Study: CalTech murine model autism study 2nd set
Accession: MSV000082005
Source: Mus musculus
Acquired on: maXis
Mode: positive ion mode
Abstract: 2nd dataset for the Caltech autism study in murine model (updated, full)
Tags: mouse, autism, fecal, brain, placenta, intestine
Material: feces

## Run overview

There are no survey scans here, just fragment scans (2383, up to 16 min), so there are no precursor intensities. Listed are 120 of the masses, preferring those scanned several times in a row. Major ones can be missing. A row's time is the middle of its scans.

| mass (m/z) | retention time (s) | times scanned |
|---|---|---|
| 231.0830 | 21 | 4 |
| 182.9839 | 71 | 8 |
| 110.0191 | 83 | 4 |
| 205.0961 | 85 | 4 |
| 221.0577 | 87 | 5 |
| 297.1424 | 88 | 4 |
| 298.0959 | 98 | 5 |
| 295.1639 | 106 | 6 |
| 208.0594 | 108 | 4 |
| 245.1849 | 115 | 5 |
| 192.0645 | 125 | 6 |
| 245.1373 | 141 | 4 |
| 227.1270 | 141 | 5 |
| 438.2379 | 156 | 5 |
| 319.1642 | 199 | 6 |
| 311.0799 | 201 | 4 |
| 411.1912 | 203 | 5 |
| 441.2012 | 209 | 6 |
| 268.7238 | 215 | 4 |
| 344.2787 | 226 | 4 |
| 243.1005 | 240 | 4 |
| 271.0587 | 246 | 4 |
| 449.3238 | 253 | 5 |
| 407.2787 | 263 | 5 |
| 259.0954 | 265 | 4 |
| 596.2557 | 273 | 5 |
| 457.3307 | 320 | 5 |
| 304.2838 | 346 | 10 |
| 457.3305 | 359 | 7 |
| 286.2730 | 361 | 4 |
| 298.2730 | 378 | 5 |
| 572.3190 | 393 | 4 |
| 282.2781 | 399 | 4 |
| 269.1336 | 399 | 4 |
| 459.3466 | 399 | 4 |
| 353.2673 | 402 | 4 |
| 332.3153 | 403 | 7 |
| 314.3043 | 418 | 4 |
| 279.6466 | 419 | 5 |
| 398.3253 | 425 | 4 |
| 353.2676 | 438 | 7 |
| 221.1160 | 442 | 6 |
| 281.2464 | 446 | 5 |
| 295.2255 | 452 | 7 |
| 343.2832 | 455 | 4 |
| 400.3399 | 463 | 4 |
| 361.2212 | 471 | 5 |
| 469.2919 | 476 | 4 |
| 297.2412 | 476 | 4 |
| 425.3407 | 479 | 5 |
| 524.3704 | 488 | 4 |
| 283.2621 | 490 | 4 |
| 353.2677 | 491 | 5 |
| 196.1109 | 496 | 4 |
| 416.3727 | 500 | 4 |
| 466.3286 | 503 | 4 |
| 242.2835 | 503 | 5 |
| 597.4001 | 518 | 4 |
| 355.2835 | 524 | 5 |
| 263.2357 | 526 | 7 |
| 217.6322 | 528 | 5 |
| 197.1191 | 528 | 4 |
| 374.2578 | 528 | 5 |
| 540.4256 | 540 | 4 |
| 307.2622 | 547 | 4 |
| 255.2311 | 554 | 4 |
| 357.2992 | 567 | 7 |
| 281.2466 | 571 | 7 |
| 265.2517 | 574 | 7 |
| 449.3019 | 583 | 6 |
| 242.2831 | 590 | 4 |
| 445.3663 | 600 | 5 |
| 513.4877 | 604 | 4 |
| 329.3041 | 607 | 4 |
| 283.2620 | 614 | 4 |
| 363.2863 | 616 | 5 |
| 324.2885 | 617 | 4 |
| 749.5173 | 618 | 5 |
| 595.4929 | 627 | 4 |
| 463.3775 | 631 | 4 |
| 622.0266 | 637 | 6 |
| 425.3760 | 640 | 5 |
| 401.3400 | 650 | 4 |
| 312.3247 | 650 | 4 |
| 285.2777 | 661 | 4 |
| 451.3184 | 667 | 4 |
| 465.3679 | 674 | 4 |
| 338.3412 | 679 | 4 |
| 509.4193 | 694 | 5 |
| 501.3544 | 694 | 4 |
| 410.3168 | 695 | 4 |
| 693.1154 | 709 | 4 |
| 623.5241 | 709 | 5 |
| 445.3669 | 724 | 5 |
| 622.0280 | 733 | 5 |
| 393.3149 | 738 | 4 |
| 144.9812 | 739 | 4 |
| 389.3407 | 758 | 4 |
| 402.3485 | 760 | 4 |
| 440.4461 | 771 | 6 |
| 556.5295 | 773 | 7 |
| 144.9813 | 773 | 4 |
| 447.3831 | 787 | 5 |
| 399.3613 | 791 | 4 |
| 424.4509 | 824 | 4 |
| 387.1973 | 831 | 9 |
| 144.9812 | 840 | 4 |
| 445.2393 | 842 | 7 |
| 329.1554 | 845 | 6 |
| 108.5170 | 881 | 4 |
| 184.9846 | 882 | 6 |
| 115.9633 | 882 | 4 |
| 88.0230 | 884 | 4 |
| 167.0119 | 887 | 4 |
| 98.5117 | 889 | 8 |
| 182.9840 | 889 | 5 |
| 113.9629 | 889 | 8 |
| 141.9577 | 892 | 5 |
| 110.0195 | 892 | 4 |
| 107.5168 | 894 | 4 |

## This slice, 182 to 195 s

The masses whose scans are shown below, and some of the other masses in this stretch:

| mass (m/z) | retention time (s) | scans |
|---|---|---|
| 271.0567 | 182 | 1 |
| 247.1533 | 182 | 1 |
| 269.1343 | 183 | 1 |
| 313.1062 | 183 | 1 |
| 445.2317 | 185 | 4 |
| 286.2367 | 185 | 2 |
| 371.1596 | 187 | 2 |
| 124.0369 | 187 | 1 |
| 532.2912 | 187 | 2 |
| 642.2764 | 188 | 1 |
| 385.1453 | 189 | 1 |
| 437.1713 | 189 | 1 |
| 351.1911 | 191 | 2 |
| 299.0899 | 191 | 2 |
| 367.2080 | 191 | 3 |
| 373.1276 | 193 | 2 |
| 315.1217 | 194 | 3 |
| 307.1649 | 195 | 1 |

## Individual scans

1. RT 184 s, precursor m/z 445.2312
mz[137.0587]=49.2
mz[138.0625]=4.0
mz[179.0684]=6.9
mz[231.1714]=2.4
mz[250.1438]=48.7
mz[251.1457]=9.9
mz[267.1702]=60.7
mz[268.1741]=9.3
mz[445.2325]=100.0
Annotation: Tentatively JBIR-94, COc1cc(CCC(=O)NCCCCNC(=O)CCc2ccc(O)c(OC)c2)ccc1O (C24H32N2O6, [M+H]+). Likely class: Phenols.
Ranked candidates for C24H32N2O6 [M+H]+:
JBIR-94, COc1cc(CCC(=O)NCCCCNC(=O)CCc2ccc(O)c(OC)c2)ccc1O: 0.64
none of these: 0.36
Annotated peaks:
137.0587 C8H9O2+
179.0684 C10H11O3+
250.1438 C14H20NO3+
267.1702 C14H23N2O3+
445.2325 precursor

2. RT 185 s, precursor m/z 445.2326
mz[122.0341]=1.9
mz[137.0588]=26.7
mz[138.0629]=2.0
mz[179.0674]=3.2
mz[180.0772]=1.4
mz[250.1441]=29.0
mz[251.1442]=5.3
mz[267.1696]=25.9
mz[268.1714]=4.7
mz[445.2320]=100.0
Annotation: Tentatively JBIR-94, COc1cc(CCC(=O)NCCCCNC(=O)CCc2ccc(O)c(OC)c2)ccc1O (C24H32N2O6, [M+H]+). Likely class: Phenols.
Ranked candidates for C24H32N2O6 [M+H]+:
JBIR-94, COc1cc(CCC(=O)NCCCCNC(=O)CCc2ccc(O)c(OC)c2)ccc1O: 0.66
none of these: 0.34
Annotated peaks:
137.0588 C8H9O2+
250.1441 C14H20NO3+
267.1696 C14H23N2O3+
445.2320 precursor

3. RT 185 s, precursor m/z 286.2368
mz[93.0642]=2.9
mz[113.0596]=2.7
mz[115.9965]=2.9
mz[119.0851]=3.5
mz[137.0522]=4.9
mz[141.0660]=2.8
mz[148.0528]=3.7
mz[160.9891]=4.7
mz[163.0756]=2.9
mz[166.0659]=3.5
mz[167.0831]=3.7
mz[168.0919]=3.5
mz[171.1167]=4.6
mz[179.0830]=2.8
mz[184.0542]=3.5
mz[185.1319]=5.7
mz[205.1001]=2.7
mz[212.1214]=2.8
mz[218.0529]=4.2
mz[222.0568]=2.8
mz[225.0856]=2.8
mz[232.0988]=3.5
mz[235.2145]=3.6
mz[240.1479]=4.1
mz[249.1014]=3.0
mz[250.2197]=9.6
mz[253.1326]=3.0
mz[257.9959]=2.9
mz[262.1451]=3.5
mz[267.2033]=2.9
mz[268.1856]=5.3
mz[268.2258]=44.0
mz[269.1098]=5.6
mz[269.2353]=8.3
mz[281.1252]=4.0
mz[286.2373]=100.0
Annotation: Ion C16H32NO3+, likely [M+H]+ of C16H31NO3; structure open.
Annotated peaks:
113.0596 C6H9O2+
119.0851 C9H11+
268.2258 C16H30NO2+ (H2O lost)
286.2373 precursor

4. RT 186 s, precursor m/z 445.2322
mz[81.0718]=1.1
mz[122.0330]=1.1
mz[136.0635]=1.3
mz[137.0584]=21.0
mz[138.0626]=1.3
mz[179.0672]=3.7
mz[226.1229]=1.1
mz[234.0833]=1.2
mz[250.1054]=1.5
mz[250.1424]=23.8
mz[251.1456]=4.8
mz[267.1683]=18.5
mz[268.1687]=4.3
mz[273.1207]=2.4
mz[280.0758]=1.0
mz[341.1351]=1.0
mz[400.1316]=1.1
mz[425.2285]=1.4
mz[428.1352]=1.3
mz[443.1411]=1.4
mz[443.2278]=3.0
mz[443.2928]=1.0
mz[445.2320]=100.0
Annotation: Tentatively JBIR-94, COc1cc(CCC(=O)NCCCCNC(=O)CCc2ccc(O)c(OC)c2)ccc1O (C24H32N2O6, [M+H]+). Likely class: Phenols.
Ranked candidates for C24H32N2O6 [M+H]+:
JBIR-94, COc1cc(CCC(=O)NCCCCNC(=O)CCc2ccc(O)c(OC)c2)ccc1O: 0.58
COc1ccc(CCC(=O)NCCCCNC(=O)CCc2ccc(OC)c(O)c2)cc1O (in silico): 0.03
none of these: 0.39
Annotated peaks:
137.0584 C8H9O2+
226.1229 C15H16NO+
250.1054 C13H16NO4+
250.1424 C14H20NO3+
267.1683 C14H23N2O3+
273.1207 C15H17N2O3+
341.1351 C20H21O5+
445.2320 precursor

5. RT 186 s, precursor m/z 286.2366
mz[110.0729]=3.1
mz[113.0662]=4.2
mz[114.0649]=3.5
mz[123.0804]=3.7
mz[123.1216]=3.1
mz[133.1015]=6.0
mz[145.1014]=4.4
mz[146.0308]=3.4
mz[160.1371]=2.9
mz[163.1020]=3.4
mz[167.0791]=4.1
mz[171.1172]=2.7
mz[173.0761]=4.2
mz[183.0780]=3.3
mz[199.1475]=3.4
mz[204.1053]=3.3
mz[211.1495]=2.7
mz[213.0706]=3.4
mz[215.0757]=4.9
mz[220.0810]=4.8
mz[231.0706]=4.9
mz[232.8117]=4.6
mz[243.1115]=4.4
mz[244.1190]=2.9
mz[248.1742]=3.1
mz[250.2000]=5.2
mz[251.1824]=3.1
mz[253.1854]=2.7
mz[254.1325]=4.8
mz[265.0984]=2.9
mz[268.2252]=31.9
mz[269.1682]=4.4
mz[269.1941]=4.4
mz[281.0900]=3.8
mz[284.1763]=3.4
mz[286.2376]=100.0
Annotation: Best ion formula, uncertain: C16H32NO3+.

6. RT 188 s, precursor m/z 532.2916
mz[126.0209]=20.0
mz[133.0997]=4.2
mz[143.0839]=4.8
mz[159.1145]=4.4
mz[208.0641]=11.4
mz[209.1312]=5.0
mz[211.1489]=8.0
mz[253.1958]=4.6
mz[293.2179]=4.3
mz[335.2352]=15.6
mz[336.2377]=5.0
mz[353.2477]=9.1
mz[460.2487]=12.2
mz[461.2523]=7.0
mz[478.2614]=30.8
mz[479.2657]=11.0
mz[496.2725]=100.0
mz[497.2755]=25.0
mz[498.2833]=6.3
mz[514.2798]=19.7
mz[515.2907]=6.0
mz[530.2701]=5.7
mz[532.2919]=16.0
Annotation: Ion C26H46NO8S+, likely [M+H]+ of C26H45NO8S; structure open. Likely class: Steroids and steroid derivatives.
Annotated peaks:
126.0209 C2H8NO3S+
133.0997 C10H13+
143.0839 C11H11+
208.0641 C7H14NO4S+
209.1312 C16H17+
253.1958 C16H29S+
335.2352 C24H31O+
460.2487 C26H38NO4S+
461.2523 C23H41O7S+ (C3H5NO lost)
478.2614 C26H40NO5S+ (3 H2O lost)
496.2725 C26H42NO6S+ (2 H2O lost)
514.2798 C26H44NO7S+ (H2O lost)
532.2919 precursor

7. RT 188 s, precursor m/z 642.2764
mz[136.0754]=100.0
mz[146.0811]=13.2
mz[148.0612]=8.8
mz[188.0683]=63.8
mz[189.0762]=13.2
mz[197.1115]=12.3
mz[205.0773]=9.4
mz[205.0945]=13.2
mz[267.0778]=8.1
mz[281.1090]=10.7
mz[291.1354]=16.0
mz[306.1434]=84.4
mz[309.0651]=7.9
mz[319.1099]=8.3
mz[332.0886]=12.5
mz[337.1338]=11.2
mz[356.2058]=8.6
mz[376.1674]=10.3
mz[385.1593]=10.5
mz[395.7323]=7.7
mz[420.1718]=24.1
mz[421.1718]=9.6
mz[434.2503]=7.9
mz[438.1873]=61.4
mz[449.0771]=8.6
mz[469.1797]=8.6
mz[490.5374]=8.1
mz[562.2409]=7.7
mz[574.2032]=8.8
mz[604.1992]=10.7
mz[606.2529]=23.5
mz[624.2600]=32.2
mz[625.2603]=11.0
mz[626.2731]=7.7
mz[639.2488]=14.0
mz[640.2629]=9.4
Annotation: Losses from the precursor: 2 H2O to 606.2529. Fragments with one fitting formula: 146.0811 C6H12NO3+, 136.0754 C8H10NO+. Possible markers: 136.0754 (tyrosine immonium).

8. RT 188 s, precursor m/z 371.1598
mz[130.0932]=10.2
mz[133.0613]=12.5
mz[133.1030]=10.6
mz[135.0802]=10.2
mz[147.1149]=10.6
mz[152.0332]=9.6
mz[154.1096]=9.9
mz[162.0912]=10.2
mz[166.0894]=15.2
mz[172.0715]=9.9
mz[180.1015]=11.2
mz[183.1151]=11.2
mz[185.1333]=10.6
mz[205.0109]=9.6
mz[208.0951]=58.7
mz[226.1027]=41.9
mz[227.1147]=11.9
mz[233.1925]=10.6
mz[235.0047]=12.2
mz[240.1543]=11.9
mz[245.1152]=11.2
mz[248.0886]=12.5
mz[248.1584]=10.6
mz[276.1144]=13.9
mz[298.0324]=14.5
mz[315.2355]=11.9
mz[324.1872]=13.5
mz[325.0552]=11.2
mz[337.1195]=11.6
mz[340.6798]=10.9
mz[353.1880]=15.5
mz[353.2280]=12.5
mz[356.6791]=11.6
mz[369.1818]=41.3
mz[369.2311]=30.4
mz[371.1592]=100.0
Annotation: Fragments with one fitting formula: 135.0802 C9H11O+.

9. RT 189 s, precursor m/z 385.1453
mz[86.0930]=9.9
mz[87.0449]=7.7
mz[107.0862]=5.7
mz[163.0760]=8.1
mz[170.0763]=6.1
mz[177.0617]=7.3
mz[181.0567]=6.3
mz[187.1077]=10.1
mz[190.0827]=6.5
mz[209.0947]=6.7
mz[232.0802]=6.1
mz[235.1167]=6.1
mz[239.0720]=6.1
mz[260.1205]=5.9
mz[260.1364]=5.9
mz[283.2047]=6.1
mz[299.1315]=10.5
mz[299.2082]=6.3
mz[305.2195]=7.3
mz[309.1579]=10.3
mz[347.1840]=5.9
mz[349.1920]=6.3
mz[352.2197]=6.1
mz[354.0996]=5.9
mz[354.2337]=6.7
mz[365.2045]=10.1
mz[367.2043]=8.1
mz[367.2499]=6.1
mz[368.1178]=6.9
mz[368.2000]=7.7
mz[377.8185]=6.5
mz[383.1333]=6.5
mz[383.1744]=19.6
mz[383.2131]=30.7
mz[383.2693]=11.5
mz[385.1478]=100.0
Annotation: Best ion formula, uncertain: C16H26NaO9+. Another ion of the same compound would help confirm this.

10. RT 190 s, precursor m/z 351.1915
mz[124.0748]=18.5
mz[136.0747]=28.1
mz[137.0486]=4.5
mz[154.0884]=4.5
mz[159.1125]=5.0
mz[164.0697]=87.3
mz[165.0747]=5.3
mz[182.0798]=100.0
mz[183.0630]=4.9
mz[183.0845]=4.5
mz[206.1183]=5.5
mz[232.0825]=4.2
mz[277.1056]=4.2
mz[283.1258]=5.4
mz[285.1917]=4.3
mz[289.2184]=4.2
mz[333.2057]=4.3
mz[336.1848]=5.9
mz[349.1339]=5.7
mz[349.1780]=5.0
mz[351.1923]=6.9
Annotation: Best ion formula, uncertain: C18H27N2O5+. This scan alone may not settle the call.
Annotated peaks:
124.0748 C7H10NO+
136.0747 C8H10NO+
159.1125 C7H15N2O2+
164.0697 C9H10NO2+
182.0798 C9H12NO3+
277.1056 C15H17O5+ (C3H10N2 lost)
283.1258 C13H19N2O5+ (C5H8 lost)
351.1923 precursor

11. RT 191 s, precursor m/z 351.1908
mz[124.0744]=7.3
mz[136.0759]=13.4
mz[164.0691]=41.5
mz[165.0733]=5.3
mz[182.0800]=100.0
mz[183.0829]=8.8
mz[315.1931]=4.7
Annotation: Best ion formula, uncertain: C18H27N2O5+. This scan alone may not settle the call.
Annotated peaks:
124.0744 C7H10NO+
136.0759 C8H10NO+
164.0691 C9H10NO2+
182.0800 C9H12NO3+

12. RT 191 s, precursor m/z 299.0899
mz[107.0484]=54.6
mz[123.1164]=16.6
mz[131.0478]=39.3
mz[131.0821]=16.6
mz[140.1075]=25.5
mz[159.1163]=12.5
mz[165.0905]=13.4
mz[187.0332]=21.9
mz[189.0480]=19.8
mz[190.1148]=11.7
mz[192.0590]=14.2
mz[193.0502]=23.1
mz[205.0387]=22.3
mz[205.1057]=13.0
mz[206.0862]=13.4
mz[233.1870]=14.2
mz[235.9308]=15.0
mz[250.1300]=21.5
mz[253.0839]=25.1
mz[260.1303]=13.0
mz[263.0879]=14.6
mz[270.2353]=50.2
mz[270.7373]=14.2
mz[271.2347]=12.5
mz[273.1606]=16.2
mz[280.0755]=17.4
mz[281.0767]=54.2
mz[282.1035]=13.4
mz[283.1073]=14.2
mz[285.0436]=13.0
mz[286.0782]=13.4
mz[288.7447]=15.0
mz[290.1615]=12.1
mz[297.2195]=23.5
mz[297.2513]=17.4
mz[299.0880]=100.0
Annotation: The ion is C17H15O5+. Much of the strong signal is not assigned to this ion.

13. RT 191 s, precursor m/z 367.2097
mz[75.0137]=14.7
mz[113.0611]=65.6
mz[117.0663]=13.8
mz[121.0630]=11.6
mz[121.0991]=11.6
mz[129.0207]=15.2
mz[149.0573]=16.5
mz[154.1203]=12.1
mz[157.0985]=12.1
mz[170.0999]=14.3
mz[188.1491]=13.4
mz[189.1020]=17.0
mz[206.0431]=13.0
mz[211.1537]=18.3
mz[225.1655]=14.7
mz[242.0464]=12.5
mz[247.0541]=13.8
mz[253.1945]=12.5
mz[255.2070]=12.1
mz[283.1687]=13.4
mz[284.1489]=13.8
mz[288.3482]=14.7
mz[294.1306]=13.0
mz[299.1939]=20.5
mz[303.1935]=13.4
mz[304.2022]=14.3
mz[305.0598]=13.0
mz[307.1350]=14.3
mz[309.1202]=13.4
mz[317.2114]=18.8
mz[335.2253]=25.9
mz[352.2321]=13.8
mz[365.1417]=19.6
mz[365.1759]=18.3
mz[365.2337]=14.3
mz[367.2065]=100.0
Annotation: Best ion formula, uncertain: C18H32NaO6+. This scan alone may not settle the call.

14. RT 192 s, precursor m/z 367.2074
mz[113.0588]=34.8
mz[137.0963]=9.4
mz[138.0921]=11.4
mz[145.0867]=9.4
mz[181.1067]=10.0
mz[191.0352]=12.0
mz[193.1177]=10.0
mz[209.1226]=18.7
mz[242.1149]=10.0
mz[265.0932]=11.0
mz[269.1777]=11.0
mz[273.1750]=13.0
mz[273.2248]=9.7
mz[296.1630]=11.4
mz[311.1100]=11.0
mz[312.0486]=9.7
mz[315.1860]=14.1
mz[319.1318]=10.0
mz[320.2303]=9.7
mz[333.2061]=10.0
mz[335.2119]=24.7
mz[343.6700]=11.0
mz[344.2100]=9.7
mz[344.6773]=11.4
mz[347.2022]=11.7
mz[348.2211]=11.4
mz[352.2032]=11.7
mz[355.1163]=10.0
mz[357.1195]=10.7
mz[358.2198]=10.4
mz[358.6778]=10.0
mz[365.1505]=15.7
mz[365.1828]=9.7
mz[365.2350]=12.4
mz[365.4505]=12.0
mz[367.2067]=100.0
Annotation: Best ion formula, uncertain: C18H32NaO6+. This scan alone may not settle the call. Much of the strong signal is not assigned to this ion.

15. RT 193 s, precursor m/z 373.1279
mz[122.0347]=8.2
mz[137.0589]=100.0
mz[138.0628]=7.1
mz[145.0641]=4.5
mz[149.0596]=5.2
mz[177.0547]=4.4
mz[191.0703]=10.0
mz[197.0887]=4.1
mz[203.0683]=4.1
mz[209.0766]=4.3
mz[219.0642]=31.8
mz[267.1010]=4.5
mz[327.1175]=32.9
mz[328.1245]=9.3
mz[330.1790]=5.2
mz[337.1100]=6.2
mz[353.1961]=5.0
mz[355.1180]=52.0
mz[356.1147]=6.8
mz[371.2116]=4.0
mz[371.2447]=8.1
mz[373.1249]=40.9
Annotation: Ion C20H21O7+, likely [M+H]+ of C20H20O7; structure open.
Annotated peaks:
137.0589 C8H9O2+
145.0641 C10H9O+
149.0596 C9H9O2+
177.0547 C10H9O3+
191.0703 C11H11O3+
203.0683 C12H11O3+
219.0642 C12H11O4+
267.1010 C17H15O3+
355.1180 C20H19O6+ (H2O lost)
373.1249 precursor

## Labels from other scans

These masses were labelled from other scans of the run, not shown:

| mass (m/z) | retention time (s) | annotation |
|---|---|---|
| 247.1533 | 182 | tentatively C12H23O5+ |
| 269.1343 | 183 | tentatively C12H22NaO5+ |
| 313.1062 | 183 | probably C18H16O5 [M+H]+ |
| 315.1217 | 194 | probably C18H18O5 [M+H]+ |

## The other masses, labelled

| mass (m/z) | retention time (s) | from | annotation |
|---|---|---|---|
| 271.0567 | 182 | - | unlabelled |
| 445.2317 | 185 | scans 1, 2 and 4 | tentatively JBIR-94, C24H32N2O6 [M+H]+ |
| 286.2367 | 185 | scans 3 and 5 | probably C16H31NO3 [M+H]+ |
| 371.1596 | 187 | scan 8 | unlabelled |
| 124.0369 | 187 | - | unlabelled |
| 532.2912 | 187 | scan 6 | probably C26H45NO8S [M+H]+ |
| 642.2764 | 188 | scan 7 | unlabelled |
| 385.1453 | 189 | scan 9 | tentatively C16H26NaO9+ |
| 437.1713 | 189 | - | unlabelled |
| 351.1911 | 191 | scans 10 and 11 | tentatively C18H27N2O5+ |
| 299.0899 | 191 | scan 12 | probably C17H15O5+ (the spectrum may be mixed) |
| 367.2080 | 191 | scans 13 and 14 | tentatively C18H32NaO6+ |
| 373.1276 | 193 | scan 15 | probably C20H20O7 [M+H]+ |
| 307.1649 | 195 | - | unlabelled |